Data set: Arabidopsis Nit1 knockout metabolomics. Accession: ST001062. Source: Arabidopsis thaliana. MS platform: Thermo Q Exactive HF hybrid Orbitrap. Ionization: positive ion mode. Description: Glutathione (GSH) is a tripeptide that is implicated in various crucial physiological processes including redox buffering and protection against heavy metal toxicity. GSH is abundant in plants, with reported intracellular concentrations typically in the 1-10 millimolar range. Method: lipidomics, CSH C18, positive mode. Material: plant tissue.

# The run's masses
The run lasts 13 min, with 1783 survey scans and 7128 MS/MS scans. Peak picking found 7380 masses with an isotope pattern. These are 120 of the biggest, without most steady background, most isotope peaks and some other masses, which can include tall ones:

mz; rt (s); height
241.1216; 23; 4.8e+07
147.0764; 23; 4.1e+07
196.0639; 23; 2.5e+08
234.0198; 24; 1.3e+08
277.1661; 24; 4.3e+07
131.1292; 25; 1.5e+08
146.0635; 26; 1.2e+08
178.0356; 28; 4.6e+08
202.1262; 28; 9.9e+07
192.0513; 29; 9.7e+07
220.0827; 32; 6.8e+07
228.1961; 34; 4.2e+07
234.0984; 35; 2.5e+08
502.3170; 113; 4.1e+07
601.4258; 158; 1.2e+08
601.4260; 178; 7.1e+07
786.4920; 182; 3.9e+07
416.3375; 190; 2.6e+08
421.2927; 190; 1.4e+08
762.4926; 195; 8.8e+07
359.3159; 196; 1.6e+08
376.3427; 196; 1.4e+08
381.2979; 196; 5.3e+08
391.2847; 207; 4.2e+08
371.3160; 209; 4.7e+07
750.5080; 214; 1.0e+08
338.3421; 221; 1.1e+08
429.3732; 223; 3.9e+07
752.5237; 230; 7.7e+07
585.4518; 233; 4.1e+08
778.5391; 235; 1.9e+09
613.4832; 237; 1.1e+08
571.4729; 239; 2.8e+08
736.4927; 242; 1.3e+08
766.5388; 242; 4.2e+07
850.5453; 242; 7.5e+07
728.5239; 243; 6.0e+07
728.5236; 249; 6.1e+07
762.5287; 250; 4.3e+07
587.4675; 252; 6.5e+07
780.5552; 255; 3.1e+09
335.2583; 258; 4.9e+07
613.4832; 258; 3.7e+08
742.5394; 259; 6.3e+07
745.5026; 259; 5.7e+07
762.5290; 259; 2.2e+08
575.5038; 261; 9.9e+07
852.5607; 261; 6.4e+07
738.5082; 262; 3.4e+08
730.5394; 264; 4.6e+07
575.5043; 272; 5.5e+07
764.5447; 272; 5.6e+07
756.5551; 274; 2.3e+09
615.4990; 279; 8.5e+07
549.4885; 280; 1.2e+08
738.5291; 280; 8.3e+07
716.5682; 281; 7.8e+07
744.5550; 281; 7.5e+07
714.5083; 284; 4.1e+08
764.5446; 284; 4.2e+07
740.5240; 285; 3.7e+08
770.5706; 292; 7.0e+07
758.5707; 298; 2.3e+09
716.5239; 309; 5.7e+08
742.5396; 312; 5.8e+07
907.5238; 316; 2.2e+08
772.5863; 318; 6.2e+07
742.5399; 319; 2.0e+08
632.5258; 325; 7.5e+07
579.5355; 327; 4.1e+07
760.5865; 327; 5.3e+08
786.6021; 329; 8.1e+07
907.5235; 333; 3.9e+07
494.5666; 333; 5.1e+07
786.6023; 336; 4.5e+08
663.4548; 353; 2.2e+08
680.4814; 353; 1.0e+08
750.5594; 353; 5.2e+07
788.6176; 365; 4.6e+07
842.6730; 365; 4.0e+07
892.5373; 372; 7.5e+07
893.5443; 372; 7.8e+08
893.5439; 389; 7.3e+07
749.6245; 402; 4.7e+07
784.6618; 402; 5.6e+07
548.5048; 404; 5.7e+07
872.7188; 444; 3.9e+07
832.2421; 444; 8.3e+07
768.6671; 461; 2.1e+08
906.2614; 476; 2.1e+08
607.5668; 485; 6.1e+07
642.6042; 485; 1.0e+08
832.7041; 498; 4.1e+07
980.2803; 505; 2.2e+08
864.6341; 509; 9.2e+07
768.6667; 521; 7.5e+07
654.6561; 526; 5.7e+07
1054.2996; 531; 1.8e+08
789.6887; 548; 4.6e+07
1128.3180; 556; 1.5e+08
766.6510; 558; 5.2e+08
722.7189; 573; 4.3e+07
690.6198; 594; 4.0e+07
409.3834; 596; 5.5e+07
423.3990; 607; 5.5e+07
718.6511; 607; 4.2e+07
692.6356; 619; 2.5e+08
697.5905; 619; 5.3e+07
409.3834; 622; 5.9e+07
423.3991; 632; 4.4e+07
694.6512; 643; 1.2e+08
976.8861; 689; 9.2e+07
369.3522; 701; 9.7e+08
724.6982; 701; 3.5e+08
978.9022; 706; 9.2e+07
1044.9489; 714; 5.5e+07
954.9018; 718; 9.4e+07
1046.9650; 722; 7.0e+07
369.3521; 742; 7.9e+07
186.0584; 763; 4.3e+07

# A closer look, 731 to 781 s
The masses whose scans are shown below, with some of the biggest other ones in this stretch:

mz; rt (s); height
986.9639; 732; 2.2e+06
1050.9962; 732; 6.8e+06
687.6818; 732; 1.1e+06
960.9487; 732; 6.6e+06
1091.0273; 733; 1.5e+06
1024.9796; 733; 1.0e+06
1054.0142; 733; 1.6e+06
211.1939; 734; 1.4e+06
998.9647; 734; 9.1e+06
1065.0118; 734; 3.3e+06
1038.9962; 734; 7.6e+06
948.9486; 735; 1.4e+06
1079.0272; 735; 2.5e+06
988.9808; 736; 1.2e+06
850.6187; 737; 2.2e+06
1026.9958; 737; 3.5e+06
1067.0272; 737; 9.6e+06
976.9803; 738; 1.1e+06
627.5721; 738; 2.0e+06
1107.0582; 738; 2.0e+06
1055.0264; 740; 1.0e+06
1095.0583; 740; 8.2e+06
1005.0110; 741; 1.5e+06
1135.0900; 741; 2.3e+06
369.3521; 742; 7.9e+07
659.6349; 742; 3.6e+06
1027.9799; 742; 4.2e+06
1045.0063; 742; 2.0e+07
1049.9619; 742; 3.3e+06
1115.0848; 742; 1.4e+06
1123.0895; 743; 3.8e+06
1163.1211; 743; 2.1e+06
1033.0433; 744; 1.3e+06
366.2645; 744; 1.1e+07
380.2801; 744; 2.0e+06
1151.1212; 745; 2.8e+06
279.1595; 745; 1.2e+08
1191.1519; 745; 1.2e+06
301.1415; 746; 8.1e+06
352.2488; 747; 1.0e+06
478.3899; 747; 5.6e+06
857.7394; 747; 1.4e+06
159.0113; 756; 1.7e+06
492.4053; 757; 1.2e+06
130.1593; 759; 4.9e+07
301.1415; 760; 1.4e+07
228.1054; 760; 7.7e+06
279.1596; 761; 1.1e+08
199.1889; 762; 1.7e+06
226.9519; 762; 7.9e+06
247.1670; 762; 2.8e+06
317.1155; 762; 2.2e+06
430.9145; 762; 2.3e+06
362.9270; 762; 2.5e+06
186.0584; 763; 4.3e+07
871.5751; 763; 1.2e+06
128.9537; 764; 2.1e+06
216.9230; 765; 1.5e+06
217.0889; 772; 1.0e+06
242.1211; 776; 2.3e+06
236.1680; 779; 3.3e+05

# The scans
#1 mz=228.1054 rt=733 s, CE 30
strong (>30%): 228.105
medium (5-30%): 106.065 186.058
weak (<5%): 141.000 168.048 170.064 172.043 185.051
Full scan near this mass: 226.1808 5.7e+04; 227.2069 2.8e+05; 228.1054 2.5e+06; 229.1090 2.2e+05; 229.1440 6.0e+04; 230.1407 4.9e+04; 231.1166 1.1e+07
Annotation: Mass differences fit C3H6 to 186.058. Formula candidates: C11H18NO2S+ 0.87. The first would be C11H17NO2S as [M+H]+. If C11H18NO2S+: assigned ions: 186.058 C8H12NO2S+, 172.043 C7H10NO2S+, 170.064 C8H12NOS+, 168.048 C8H10NOS+, 141.000 C6H5O2S+, 106.065 C7H8N+. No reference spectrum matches.

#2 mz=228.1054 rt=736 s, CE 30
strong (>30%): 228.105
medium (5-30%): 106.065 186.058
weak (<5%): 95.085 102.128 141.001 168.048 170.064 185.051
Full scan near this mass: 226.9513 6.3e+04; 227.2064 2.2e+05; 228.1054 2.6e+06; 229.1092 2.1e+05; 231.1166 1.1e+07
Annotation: Mass differences fit C3H6 to 186.058. Formula candidates: C11H18NO2S+ 0.87. The first would be C11H17NO2S as [M+H]+. If C11H18NO2S+: assigned product ions: 186.058 C8H12NO2S+, 170.064 C8H12NOS+, 168.048 C8H10NOS+, 141.001 C6H5O2S+, 106.065 C7H8N+. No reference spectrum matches.

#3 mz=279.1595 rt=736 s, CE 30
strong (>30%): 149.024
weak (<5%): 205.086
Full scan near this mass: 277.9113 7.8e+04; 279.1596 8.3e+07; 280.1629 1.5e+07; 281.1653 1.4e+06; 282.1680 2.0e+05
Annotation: Tentatively Dibutyl phthalate, CCCCOC(=O)c1ccccc1C(=O)OCCCC or a related isomer (C16H22O4, [M+H]+). Estimated probability 0.63.
Possible structures for C16H22O4 [M+H]+ (probability):
Dibutyl phthalate, CCCCOC(=O)c1ccccc1C(=O)OCCCC 48%
Diisobutyl phthalate, CC(C)COC(=O)c1ccccc1C(=O)OCC(C)C 7%
Octyl hydrogen phthalate, CCCCCCCCOC(=O)c1ccccc1C(=O)O 6%
Butyl isobutyl phthalate, CCCCOC(=O)c1ccccc1C(=O)OCC(C)C 3%
other 36%
Assigned peaks:
149.024 C8H5O3+

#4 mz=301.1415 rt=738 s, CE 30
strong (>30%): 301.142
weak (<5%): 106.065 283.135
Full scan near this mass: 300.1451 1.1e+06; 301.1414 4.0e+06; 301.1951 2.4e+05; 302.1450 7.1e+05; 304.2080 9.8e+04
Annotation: The ion is C16H22NaO4+. This ion alone may not settle the call.

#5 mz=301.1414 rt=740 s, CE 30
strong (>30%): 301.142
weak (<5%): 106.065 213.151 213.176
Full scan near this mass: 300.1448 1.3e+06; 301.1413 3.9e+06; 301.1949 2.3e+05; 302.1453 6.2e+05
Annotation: The ion is C16H22NaO4+. This ion alone may not settle the call.

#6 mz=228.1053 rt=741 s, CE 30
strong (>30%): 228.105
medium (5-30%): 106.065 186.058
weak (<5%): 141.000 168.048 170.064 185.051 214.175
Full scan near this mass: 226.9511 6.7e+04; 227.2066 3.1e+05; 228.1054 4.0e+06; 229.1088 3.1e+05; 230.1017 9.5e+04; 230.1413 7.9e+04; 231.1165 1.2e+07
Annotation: Mass differences fit C3H6 to 186.058. Formula candidates: C11H18NO2S+ 0.87. The first would be C11H17NO2S as [M+H]+. If C11H18NO2S+: peaks explained: 186.058 C8H12NO2S+, 170.064 C8H12NOS+, 168.048 C8H10NOS+, 141.000 C6H5O2S+, 106.065 C7H8N+. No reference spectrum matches.

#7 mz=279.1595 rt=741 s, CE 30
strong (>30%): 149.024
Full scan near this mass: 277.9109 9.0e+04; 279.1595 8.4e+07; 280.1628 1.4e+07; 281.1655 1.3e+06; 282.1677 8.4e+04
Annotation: Tentatively Dibutyl phthalate, CCCCOC(=O)c1ccccc1C(=O)OCCCC or a related isomer (C16H22O4, [M+H]+). Estimated probability 0.63. Likely class: Benzene and substituted derivatives.
Possible structures for C16H22O4 [M+H]+ (probability):
Dibutyl phthalate, CCCCOC(=O)c1ccccc1C(=O)OCCCC 47%
Diisobutyl phthalate, CC(C)COC(=O)c1ccccc1C(=O)OCC(C)C 6%
Octyl hydrogen phthalate, CCCCCCCCOC(=O)c1ccccc1C(=O)O 5%
other 42%
Assigned peaks:
149.024 C8H5O3+

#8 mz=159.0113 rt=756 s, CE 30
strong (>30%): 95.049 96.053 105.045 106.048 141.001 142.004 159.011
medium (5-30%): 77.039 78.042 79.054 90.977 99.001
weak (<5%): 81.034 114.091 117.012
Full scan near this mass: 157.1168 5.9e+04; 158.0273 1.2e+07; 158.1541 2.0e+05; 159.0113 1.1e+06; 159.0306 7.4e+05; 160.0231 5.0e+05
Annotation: Best structure, with high confidence: Benzenesulfonic acid, O=S(=O)(O)c1ccccc1 (C6H6O3S, [M+H]+). Some main peaks are unassigned, so the spectrum may be mixed.

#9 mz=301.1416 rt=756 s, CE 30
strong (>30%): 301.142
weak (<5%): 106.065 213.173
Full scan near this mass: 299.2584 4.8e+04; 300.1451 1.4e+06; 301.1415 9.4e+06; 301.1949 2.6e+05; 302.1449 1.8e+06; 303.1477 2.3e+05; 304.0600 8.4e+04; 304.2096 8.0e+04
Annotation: The ion is C16H22NaO4+. This ion alone may not settle the call.

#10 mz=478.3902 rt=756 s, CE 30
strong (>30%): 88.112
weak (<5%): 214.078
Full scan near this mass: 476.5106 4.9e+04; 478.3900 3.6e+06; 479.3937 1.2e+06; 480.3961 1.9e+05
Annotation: Best ion formula, uncertain: C29H52NO4+. Estimated probability 0.61. Likely class: Steroids and steroid derivatives.
Assigned peaks:
88.112 C5H14N+

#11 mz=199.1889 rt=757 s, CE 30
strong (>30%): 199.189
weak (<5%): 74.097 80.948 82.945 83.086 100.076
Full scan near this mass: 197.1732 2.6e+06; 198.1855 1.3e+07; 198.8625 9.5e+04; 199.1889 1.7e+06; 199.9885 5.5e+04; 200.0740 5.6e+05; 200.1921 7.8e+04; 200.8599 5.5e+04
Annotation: Low-mass fragments fit 74.097 C4H12N+. No confident formula. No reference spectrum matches.

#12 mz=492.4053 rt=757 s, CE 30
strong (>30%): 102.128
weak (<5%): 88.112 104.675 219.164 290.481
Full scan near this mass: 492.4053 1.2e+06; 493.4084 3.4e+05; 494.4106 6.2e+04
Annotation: Best ion formula, uncertain: C30H54NO4+. Estimated probability 0.54.
Assigned peaks:
102.128 C6H16N+

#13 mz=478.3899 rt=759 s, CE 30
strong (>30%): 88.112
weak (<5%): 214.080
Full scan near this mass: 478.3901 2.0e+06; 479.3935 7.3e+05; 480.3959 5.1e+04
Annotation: Best ion formula, uncertain: C29H52NO4+. Estimated probability 0.78. Likely class: Steroids and steroid derivatives.
Assigned peaks:
88.112 C5H14N+

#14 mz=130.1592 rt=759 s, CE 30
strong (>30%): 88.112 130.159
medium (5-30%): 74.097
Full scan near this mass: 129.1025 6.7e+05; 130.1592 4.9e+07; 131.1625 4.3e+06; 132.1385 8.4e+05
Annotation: The ion is C8H20N+. Estimated probability 1.00. Likely class: Organonitrogen compounds.
Assigned peaks:
130.159 C8H20N+ precursor
88.112 C5H14N+ loss of C3H6
74.097 C4H12N+ loss of C4H8

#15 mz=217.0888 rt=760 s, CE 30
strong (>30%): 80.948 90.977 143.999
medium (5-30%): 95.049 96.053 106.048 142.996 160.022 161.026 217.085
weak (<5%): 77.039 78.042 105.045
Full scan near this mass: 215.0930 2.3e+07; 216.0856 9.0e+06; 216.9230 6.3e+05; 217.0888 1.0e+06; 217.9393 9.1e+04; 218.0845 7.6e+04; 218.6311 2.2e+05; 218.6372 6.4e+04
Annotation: Mass differences fit C4H8 to 161.026. Low-mass fragments fit 95.049 C6H7O+. No confident formula. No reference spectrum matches.

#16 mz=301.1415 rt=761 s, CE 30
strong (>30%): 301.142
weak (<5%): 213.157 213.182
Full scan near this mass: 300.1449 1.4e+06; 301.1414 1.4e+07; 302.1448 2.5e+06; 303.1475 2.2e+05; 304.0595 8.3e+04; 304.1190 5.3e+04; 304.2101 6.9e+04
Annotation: The ion is C16H22NaO4+. This ion alone may not settle the call.

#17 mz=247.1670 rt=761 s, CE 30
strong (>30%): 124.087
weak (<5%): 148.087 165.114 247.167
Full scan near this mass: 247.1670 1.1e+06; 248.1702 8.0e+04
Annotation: Best ion formula, uncertain: C12H19N6+. Estimated probability 0.74.
Assigned peaks:
247.167 C12H19N6+ precursor
124.087 C6H10N3+

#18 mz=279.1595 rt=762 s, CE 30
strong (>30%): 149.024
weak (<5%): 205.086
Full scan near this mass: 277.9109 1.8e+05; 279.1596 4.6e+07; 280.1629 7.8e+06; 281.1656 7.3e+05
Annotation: Tentatively Dibutyl phthalate, CCCCOC(=O)c1ccccc1C(=O)OCCCC or a related isomer (C16H22O4, [M+H]+). Estimated probability 0.63. Likely class: Benzene and substituted derivatives.
Possible structures for C16H22O4 [M+H]+ (probability):
Dibutyl phthalate, CCCCOC(=O)c1ccccc1C(=O)OCCCC 48%
Diisobutyl phthalate, CC(C)COC(=O)c1ccccc1C(=O)OCC(C)C 7%
Octyl hydrogen phthalate, CCCCCCCCOC(=O)c1ccccc1C(=O)O 6%
other 39%
Assigned peaks:
149.024 C8H5O3+

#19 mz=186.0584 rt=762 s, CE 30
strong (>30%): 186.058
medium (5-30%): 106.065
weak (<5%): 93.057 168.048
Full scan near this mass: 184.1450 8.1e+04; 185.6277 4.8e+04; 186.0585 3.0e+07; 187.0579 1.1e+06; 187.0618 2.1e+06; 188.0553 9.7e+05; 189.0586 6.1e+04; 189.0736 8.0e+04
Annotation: Best ion formula, uncertain: C8H12NO2S+. This spectrum alone may not be enough to confirm it. Estimated probability 0.80.
Assigned peaks:
186.058 C8H12NO2S+ precursor
168.048 C8H10NOS+ loss of H2O
106.065 C7H8N+ loss of CH4O2S
93.057 C6H7N+•

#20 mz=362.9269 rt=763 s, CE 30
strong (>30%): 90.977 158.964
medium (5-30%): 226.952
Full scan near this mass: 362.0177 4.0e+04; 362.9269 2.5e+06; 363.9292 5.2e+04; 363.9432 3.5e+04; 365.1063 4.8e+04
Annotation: Likely salt cluster ion. Estimated probability 0.80.

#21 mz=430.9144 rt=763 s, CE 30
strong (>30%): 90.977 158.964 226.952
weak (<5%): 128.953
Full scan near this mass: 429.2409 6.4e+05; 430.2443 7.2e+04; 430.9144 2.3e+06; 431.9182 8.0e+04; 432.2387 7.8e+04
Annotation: Likely salt cluster ion. Estimated probability 0.80.

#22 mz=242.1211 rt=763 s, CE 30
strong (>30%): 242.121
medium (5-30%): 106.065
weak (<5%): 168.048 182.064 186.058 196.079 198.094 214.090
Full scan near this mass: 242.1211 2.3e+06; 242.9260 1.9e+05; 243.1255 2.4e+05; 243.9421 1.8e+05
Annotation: Best ion formula, uncertain: C12H20NO2S+. This spectrum alone may not be enough to confirm it. Estimated probability 0.74.
Assigned peaks:
242.121 C12H20NO2S+ precursor
214.090 C10H16NO2S+ loss of C2H4
198.094 C10H16NOS+ loss of C2H4O
196.079 C10H14NOS+ loss of C2H6O
186.058 C8H12NO2S+ loss of C4H8
182.064 C9H12NOS+ loss of C3H8O
168.048 C8H10NOS+ loss of C4H10O
106.065 C7H8N+

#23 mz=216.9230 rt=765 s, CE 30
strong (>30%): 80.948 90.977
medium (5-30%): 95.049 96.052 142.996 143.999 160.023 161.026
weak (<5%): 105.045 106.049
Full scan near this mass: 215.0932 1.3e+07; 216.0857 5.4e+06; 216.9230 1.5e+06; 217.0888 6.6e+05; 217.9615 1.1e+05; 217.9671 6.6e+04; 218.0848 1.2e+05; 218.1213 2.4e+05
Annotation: Probably not a sample metabolite as such: salt cluster ion, C2O2ClF3Na3+. Estimated probability 0.97.

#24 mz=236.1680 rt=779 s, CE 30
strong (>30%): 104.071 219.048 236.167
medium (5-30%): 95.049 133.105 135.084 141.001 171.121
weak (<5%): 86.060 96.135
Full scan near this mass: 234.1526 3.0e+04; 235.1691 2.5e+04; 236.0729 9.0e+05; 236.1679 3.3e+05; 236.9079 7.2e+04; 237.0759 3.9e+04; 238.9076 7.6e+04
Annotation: Low-mass fragments fit 104.071 C4H10NO2+. No confident formula. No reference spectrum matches. The spectrum may be mixed.

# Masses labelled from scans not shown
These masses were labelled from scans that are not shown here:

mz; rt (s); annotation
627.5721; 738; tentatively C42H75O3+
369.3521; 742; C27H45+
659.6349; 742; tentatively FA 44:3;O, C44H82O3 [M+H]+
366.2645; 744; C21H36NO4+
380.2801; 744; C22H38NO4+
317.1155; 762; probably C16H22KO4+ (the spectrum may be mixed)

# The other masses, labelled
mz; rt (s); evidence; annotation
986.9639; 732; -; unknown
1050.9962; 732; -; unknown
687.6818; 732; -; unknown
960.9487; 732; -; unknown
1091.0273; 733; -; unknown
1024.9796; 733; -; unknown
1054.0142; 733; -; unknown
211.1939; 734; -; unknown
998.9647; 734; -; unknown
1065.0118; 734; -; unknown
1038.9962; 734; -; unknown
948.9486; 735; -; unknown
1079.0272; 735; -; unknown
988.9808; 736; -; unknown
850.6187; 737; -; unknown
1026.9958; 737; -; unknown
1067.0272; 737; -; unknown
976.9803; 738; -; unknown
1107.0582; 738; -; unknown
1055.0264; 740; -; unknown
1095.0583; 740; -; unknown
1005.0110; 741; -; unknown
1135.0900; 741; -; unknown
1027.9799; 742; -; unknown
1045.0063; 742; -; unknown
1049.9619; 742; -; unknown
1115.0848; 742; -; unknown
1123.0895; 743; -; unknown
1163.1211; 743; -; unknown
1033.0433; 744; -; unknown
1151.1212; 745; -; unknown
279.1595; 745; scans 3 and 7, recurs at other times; tentatively Dibutyl phthalate or an isomer, C16H22O4 [M+H]+, usually a lab contaminant (perhaps background, or a peak's tail)
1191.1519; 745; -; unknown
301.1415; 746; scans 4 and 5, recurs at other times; probably C16H22NaO4+ (perhaps background, or a peak's tail)
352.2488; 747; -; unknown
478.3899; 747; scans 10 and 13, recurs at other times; tentatively C29H52NO4+ (perhaps background, or a peak's tail)
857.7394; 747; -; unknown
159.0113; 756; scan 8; likely Benzenesulfonic acid, C6H6O3S [M+H]+ (the spectrum may be mixed), usually a lab contaminant
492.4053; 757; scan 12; tentatively C30H54NO4+
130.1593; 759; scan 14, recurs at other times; C8H20N+ (perhaps background, or a peak's tail)
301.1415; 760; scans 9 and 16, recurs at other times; probably C16H22NaO4+ (perhaps background, or a peak's tail)
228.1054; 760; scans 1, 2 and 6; unknown
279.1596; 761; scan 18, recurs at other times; tentatively Dibutyl phthalate or an isomer, C16H22O4 [M+H]+, usually a lab contaminant (perhaps background, or a peak's tail)
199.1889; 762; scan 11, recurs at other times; unknown (perhaps background, or a peak's tail)
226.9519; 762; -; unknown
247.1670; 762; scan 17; tentatively C12H19N6+
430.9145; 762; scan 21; probably a salt cluster ion
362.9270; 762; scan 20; probably a salt cluster ion
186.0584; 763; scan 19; tentatively C8H12NO2S+
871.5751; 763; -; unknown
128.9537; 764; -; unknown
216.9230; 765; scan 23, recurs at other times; probably a salt cluster ion (perhaps background, or a peak's tail)
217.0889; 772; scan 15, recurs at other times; unknown (perhaps background, or a peak's tail)
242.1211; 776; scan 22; tentatively C12H20NO2S+
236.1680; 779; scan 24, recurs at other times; unknown (perhaps background, or a peak's tail)